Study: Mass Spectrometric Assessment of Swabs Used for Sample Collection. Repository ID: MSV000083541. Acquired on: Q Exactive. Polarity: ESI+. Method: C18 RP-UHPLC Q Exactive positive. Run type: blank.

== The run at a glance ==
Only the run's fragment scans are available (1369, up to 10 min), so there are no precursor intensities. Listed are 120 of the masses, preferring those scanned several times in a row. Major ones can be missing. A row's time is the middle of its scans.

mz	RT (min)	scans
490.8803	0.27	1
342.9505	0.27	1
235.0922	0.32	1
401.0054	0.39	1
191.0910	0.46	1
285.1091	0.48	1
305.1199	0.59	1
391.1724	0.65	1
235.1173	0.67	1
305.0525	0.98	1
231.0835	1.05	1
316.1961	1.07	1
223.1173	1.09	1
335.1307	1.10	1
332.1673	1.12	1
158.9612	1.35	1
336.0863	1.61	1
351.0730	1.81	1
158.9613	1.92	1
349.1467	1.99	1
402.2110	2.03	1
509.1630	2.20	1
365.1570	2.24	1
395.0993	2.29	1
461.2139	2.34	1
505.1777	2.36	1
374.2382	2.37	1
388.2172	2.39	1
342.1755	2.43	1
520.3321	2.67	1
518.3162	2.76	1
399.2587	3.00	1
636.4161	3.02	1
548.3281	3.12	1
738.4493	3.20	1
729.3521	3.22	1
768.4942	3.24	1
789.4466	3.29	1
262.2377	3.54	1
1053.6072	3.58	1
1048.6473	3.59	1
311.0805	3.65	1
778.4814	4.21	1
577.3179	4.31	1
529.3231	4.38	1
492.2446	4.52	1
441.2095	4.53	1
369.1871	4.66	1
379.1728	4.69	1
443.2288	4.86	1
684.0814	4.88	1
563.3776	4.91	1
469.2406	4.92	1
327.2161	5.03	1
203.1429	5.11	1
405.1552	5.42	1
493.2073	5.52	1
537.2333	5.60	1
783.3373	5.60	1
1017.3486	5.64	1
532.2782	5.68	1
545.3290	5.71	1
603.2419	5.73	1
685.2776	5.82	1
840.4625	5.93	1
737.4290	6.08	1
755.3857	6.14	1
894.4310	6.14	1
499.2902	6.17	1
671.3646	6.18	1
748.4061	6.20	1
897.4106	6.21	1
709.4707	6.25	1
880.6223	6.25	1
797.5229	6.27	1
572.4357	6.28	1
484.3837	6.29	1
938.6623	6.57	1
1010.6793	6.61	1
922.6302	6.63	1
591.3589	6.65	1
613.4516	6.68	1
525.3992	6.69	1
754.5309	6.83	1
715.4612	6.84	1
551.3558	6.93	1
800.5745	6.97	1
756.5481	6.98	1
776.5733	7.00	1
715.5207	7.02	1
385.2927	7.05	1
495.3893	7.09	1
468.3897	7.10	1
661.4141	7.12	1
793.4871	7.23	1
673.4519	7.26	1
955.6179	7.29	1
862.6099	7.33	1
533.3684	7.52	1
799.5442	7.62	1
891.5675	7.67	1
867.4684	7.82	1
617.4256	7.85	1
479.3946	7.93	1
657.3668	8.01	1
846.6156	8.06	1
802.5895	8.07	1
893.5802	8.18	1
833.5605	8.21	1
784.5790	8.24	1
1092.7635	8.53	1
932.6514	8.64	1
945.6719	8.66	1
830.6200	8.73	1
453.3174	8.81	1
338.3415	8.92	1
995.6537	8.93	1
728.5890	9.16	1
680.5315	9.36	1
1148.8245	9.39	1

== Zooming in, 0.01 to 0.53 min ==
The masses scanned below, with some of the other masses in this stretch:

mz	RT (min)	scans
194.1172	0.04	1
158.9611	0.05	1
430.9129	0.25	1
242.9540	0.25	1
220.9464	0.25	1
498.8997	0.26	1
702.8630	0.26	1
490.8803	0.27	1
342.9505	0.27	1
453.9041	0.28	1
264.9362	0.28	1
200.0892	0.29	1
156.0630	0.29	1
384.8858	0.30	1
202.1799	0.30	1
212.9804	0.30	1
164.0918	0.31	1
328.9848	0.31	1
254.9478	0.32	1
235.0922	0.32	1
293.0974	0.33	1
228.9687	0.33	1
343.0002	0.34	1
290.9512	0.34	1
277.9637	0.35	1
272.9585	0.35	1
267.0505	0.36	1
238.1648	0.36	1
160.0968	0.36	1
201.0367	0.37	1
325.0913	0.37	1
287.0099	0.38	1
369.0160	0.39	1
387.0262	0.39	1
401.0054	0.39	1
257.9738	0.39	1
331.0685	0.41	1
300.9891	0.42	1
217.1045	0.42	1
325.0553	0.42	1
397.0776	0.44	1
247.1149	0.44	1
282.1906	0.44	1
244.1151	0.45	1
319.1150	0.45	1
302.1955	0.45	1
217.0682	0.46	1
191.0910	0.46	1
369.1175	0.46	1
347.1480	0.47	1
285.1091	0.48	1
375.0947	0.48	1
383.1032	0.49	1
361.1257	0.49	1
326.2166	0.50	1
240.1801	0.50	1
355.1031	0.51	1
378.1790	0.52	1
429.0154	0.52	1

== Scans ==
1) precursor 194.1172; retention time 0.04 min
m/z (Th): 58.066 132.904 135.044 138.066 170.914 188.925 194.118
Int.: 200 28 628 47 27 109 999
Tentatively (4-carboxyphenyl)methyl-trimethylazanium, C[N+](C)(C)Cc1ccc(C(=O)O)cc1 or a related isomer (C11H16NO2, [M]+). Estimated probability 0.51.
Candidates for C11H16NO2 [M]+, with the chance of each:
(4-carboxyphenyl)methyl-trimethylazanium, C[N+](C)(C)Cc1ccc(C(=O)O)cc1 39%
(3-carboxyphenyl)methyl-trimethylazanium, C[N+](C)(C)Cc1cccc(C(=O)O)c1 3%
other 58%
Fragment ions:
194.118 = C11H16NO2+ precursor
135.044 = C8H7O2+
58.066 = C3H8N+

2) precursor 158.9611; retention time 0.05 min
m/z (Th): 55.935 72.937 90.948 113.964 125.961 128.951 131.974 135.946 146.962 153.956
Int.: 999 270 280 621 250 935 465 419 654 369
Likely inorganic or metal-containing ion. Estimated probability 0.80.

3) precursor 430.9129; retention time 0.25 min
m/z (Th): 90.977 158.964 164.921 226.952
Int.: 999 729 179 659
Likely salt cluster ion. Estimated probability 0.80.

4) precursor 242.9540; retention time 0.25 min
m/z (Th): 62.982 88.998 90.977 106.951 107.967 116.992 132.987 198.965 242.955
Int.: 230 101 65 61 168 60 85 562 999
Likely inorganic or metal-containing ion. Estimated probability 0.80.

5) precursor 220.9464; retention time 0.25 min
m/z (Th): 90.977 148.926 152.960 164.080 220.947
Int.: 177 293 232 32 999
Likely inorganic or metal-containing ion. Estimated probability 0.80.

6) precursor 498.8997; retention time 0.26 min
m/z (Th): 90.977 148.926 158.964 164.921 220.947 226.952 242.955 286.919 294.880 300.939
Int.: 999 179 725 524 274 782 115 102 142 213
Likely salt cluster ion. Estimated probability 0.80.

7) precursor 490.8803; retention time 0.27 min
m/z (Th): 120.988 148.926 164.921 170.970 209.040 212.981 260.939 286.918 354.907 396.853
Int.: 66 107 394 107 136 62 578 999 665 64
Likely inorganic or metal-containing ion. Estimated probability 0.80.

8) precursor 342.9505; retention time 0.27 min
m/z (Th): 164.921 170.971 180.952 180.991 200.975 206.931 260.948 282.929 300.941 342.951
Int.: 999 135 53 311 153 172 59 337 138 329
Likely inorganic or metal-containing ion. Estimated probability 0.65.

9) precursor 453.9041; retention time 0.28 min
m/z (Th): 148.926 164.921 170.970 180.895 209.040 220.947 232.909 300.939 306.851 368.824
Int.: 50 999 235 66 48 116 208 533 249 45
Likely inorganic or metal-containing ion. Estimated probability 0.65.

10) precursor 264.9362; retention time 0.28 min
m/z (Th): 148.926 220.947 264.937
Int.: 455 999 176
Likely inorganic or metal-containing ion. Estimated probability 0.80.

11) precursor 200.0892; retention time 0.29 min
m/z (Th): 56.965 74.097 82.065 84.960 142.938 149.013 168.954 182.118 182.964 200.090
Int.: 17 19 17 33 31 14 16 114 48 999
Composition C7H15NNaO4+; not identified further. This ion alone may not settle the call.

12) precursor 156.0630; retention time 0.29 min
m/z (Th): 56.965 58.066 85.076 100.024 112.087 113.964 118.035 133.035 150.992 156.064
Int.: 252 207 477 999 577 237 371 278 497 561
Small ions: 58.066 C3H8N+.

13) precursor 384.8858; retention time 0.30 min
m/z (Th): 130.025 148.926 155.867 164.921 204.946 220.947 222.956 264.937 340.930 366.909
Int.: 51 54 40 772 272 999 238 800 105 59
Likely inorganic or metal-containing ion. Estimated probability 0.80.

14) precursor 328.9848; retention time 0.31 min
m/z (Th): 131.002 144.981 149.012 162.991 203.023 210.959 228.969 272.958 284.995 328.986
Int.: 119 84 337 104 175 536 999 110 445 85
Likely metal adduct ion. Estimated probability 0.56.

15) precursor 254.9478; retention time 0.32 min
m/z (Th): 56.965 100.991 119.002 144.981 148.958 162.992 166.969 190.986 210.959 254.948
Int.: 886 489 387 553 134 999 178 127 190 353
Reads as calcium adduct ion (CaC4H7O8S+). Estimated probability 0.81.

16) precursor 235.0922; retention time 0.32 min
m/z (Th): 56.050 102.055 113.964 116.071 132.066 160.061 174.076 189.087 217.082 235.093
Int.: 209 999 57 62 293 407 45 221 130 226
[M+H]+ of C8H14N2O6, probably Ethylenediaminetriacetic acid, O=C(O)CNCCN(CC(=O)O)CC(=O)O. Estimated probability 0.71.
Candidates for C8H14N2O6 [M+H]+, with the chance of each:
Ethylenediaminetriacetic acid, O=C(O)CNCCN(CC(=O)O)CC(=O)O 71%
other 29%
Fragment ions:
235.093 = C8H15N2O6+ precursor
217.082 = C8H13N2O5+
189.087 = C7H13N2O4+
174.076 = C7H12NO4+
160.061 = C6H10NO4+ from *CCN(CC(=O)O)CC(=O)O
132.066 = C5H10NO3+
116.071 = C5H10NO2+
102.055 = C4H8NO2+ from *CCNCC(=O)O
56.050 = C3H6N+

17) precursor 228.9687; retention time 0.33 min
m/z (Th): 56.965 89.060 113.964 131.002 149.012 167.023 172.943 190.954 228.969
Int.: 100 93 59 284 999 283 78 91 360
Likely metal adduct ion. Estimated probability 0.56.

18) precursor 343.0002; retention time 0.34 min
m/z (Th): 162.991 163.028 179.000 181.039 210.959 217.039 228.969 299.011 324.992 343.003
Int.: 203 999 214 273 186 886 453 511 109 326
Mass differences fit H2O to 324.992, CO2 to 299.011, C5H8O4 to 210.959.

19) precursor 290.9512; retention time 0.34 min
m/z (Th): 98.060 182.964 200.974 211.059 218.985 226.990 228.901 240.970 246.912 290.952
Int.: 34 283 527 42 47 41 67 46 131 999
Likely inorganic or metal-containing ion. Estimated probability 0.80.

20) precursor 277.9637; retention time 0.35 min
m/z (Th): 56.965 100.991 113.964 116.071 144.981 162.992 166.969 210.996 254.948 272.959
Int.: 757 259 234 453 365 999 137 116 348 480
Not annotated.

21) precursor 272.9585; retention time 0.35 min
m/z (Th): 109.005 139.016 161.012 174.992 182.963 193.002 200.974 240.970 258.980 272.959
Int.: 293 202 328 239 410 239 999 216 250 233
Reads as calcium adduct ion (CaC4H9O9S+). Estimated probability 0.56.

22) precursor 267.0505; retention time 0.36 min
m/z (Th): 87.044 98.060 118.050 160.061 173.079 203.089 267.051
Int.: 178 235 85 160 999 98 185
Small ions: 118.050 C4H8NO3+, 87.044 C4H7O2+.

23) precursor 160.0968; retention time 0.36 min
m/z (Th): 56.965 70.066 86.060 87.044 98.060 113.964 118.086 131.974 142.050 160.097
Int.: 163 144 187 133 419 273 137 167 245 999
C7H14NO3+; most likely C7H13NO3 as [M+H]+. No structure assigned. Estimated probability 0.85.
Fragment ions:
160.097 = C7H14NO3+ precursor
118.086 = C5H12NO2+
98.060 = C5H8NO+
87.044 = C4H7O2+
86.060 = C4H8NO+
70.066 = C4H8N+

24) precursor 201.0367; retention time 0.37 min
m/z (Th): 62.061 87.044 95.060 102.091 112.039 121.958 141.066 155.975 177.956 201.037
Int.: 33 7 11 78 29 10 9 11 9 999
Small ions: 87.044 C4H7O2+.

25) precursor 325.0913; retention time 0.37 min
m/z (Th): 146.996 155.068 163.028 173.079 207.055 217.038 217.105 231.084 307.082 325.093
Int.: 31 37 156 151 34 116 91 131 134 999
Mass differences fit H2O to 307.082.

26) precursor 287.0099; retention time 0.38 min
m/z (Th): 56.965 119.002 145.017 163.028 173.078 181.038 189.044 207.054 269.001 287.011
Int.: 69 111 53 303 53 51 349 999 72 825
Likely metal adduct ion. Estimated probability 0.62.

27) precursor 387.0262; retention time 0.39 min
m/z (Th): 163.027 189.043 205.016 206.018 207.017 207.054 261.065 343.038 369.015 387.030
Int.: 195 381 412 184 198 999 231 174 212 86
Mass differences fit H2O to 369.015, CO2 to 343.038. Candidate ion formulas, none certain: C15H10F3N2O5S+ 0.21.

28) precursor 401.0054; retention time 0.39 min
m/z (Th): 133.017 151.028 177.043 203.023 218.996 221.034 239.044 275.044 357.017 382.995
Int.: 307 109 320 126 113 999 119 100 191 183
Likely metal adduct ion. Estimated probability 0.55.

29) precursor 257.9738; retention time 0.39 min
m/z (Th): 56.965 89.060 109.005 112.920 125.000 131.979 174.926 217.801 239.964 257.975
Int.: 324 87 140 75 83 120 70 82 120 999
Reads as calcium adduct ion (CaC7H8NO5S+). Estimated probability 0.62.

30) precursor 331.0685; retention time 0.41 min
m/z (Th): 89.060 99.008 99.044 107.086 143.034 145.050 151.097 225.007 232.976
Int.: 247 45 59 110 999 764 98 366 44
C10H19O10S+; most likely C10H18O10S as [M+H]+. No structure assigned. Estimated probability 0.88.
Candidates for C10H18O10S [M+H]+, with the chance of each:
O=C(CC(C(=O)O)S(=O)(=O)O)OCCOCCOCCO 26%
O=C(O)CC(C(=O)OCCOCCOCCO)S(=O)(=O)O (in silico) 13%
other 61%
Fragment ions:
232.976 = C7H5O7S+
225.007 = C6H9O7S+
151.097 = C6H15O4+
145.050 = C6H9O4+
143.034 = C6H7O4+
107.086 = C8H11+
99.044 = C5H7O2+
99.008 = C4H3O3+
89.060 = C4H9O2+

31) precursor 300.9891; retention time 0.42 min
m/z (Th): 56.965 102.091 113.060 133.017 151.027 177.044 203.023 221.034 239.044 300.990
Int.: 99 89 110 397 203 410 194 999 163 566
Reads as calcium adduct ion (CaC6H13O9S+). Estimated probability 0.56.

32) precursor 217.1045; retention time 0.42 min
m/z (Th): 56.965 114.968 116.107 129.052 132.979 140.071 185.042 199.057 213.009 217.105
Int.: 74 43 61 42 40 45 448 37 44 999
Tentative composition C8H18NaO5+.

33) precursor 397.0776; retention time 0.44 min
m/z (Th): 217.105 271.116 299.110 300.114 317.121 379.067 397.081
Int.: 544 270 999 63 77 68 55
Tentative composition C12H22NaO11S+. Estimated probability 0.50.
Candidates for C12H22O11S [M+Na]+, with the chance of each:
O=C(O)CC(C(=O)OCCOCCOCCOCCO)S(=O)(=O)O (in silico) 10%
other 90%
Fragment ions:
397.081 = C12H22NaO11S+ precursor
379.067 = C12H20NaO10S+
317.121 = C12H22NaO8+
299.110 = C12H20NaO7+
271.116 = C11H20NaO6+
217.105 = C8H18NaO5+

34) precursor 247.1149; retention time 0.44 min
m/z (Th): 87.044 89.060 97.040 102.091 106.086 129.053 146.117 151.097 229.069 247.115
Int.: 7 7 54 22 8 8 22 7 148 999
Small ions: 106.086 C4H12NO2+, 97.040 C4H5N2O+, 89.060 C4H9O2+.

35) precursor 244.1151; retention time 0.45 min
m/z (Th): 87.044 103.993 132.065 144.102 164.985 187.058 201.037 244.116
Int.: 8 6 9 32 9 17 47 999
Tentative composition C9H19NNaO5+. This ion alone may not settle the call. Estimated probability 0.75.
Fragment ions:
244.116 = C9H19NNaO5+ precursor
187.058 = C6H12NaO5+
144.102 = C7H14NO2+
132.065 = C5H10NO3+
87.044 = C4H7O2+

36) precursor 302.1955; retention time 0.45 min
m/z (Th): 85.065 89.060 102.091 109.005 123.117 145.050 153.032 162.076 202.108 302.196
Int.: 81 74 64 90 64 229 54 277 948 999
[M+H]+ of C15H27NO5, probably CC1(C)CC(O)CC(C)(C)N1CCOC(=O)CCC(=O)O. Estimated probability 0.73.
Candidates for C15H27NO5 [M+H]+, with the chance of each:
CC1(C)CC(O)CC(C)(C)N1CCOC(=O)CCC(=O)O 73%
other 27%
Fragment ions:
302.196 = C15H28NO5+ precursor
202.108 = C9H16NO4+
162.076 = C6H12NO4+
145.050 = C6H9O4+ from *CCOC(=O)CCC(=O)O
123.117 = C9H15+
102.091 = C5H12NO+
89.060 = C4H9O2+
85.065 = C5H9O+

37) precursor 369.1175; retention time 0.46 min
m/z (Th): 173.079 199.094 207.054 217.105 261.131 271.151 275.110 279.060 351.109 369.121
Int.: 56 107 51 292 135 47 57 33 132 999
Mass differences fit H2O to 351.109.

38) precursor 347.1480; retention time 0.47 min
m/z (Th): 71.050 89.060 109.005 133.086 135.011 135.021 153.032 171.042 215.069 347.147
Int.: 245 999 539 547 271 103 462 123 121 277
Small ions: 89.060 C4H9O2+, 71.050 C4H7O+. Commonly read as 89.060 (polyethylene glycol unit), though other structures fit.

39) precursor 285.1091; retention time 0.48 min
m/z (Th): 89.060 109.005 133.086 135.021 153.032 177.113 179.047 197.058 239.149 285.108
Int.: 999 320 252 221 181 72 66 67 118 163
Small ions: 89.060 C4H9O2+. Commonly read as 89.060 (polyethylene glycol unit), though other structures fit. Candidate ion formulas, none certain: C10H22O7P+ 0.46; C15H18NaO4+ 0.12.

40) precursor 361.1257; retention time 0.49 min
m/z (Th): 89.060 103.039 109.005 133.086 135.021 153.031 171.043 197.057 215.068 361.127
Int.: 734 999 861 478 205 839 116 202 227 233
Mass differences fit C6H10O4 to 215.068. Small ions: 103.039 C4H7O3+, 89.060 C4H9O2+. Commonly read as 89.060 (polyethylene glycol unit), though other structures fit. Candidate ion formulas, none certain: C17H22NaO7+ 0.22.

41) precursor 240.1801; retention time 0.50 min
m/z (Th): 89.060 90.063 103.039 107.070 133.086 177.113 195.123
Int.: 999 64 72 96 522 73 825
[M+NH4]+ of C10H22O5, probably 3,6,9,12-Tetraoxatetradecan-1-ol, CCOCCOCCOCCOCCO. Estimated probability 0.76. Class: Organooxygen compounds.
Candidates for C10H22O5 [M+NH4]+, with the chance of each:
3,6,9,12-Tetraoxatetradecan-1-ol, CCOCCOCCOCCOCCO 76%
other 24%
Fragment ions:
195.123 = C8H19O5+
107.070 = C4H11O3+ from *OCCOCCO
103.039 = C4H7O3+
89.060 = C4H9O2+

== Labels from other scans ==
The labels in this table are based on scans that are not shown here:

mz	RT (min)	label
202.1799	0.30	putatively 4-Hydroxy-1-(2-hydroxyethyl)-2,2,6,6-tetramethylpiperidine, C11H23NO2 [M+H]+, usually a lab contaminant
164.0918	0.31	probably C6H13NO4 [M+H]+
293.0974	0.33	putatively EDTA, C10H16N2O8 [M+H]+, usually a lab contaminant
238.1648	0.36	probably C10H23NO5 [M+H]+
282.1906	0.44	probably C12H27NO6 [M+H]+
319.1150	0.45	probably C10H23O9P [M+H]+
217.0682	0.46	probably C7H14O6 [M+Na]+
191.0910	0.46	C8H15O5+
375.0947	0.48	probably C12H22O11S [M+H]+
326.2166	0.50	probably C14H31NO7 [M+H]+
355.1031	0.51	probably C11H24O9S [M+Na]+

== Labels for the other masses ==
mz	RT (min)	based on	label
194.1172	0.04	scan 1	tentatively (4-carboxyphenyl)methyl-trimethylazanium or an isomer, C11H16NO2 [M]+, usually a lab contaminant
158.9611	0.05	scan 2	probably an inorganic or metal-containing ion
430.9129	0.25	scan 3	probably a salt cluster ion
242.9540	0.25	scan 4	probably an inorganic or metal-containing ion
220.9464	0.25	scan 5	probably an inorganic or metal-containing ion
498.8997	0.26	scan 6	probably a salt cluster ion
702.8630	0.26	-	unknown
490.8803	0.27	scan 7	probably an inorganic or metal-containing ion
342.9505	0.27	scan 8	probably an inorganic or metal-containing ion
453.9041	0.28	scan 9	probably an inorganic or metal-containing ion
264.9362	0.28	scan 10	probably an inorganic or metal-containing ion
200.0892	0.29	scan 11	probably C7H15NNaO4+
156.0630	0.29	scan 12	unknown
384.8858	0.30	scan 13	probably an inorganic or metal-containing ion
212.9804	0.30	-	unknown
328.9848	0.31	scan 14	probably a metal adduct ion
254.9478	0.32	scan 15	probably a calcium adduct ion
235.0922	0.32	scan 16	likely Ethylenediaminetriacetic acid, C8H14N2O6 [M+H]+
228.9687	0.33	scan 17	probably a metal adduct ion
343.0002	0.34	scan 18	unknown
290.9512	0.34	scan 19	probably an inorganic or metal-containing ion
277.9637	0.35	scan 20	unknown
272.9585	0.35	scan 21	probably a calcium adduct ion
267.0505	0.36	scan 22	unknown
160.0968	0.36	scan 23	probably C7H13NO3 [M+H]+
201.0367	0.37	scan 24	unknown
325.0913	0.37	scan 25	unknown
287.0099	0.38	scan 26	probably a metal adduct ion
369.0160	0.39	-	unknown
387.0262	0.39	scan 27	unknown
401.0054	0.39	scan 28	probably a metal adduct ion
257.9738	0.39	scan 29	probably a calcium adduct ion
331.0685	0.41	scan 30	probably C10H18O10S [M+H]+
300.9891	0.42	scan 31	probably a calcium adduct ion
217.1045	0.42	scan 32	tentatively C8H18NaO5+
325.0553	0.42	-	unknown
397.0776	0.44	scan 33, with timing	probably [M+Na]+ of the molecule that gives 375.0947 (C12H22O11S)
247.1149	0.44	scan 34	unknown
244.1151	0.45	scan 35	tentatively C9H19NNaO5+
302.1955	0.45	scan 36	likely CC1(C)CC(O)CC(C)(C)N1CCOC(=O)CCC(=O)O, C15H27NO5 [M+H]+, usually a lab contaminant
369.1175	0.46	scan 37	unknown
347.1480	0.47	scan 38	unknown
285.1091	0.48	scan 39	unknown
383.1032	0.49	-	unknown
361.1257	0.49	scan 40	unknown
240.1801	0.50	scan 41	likely 3,6,9,12-Tetraoxatetradecan-1-ol, C10H22O5 [M+NH4]+, usually a lab contaminant
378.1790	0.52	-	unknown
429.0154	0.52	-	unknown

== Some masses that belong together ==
- At 0.48 min, 2 masses probably come from one molecule, C12H22O11S: 375.0947 [M+H]+ and 397.0776 [M+Na]+.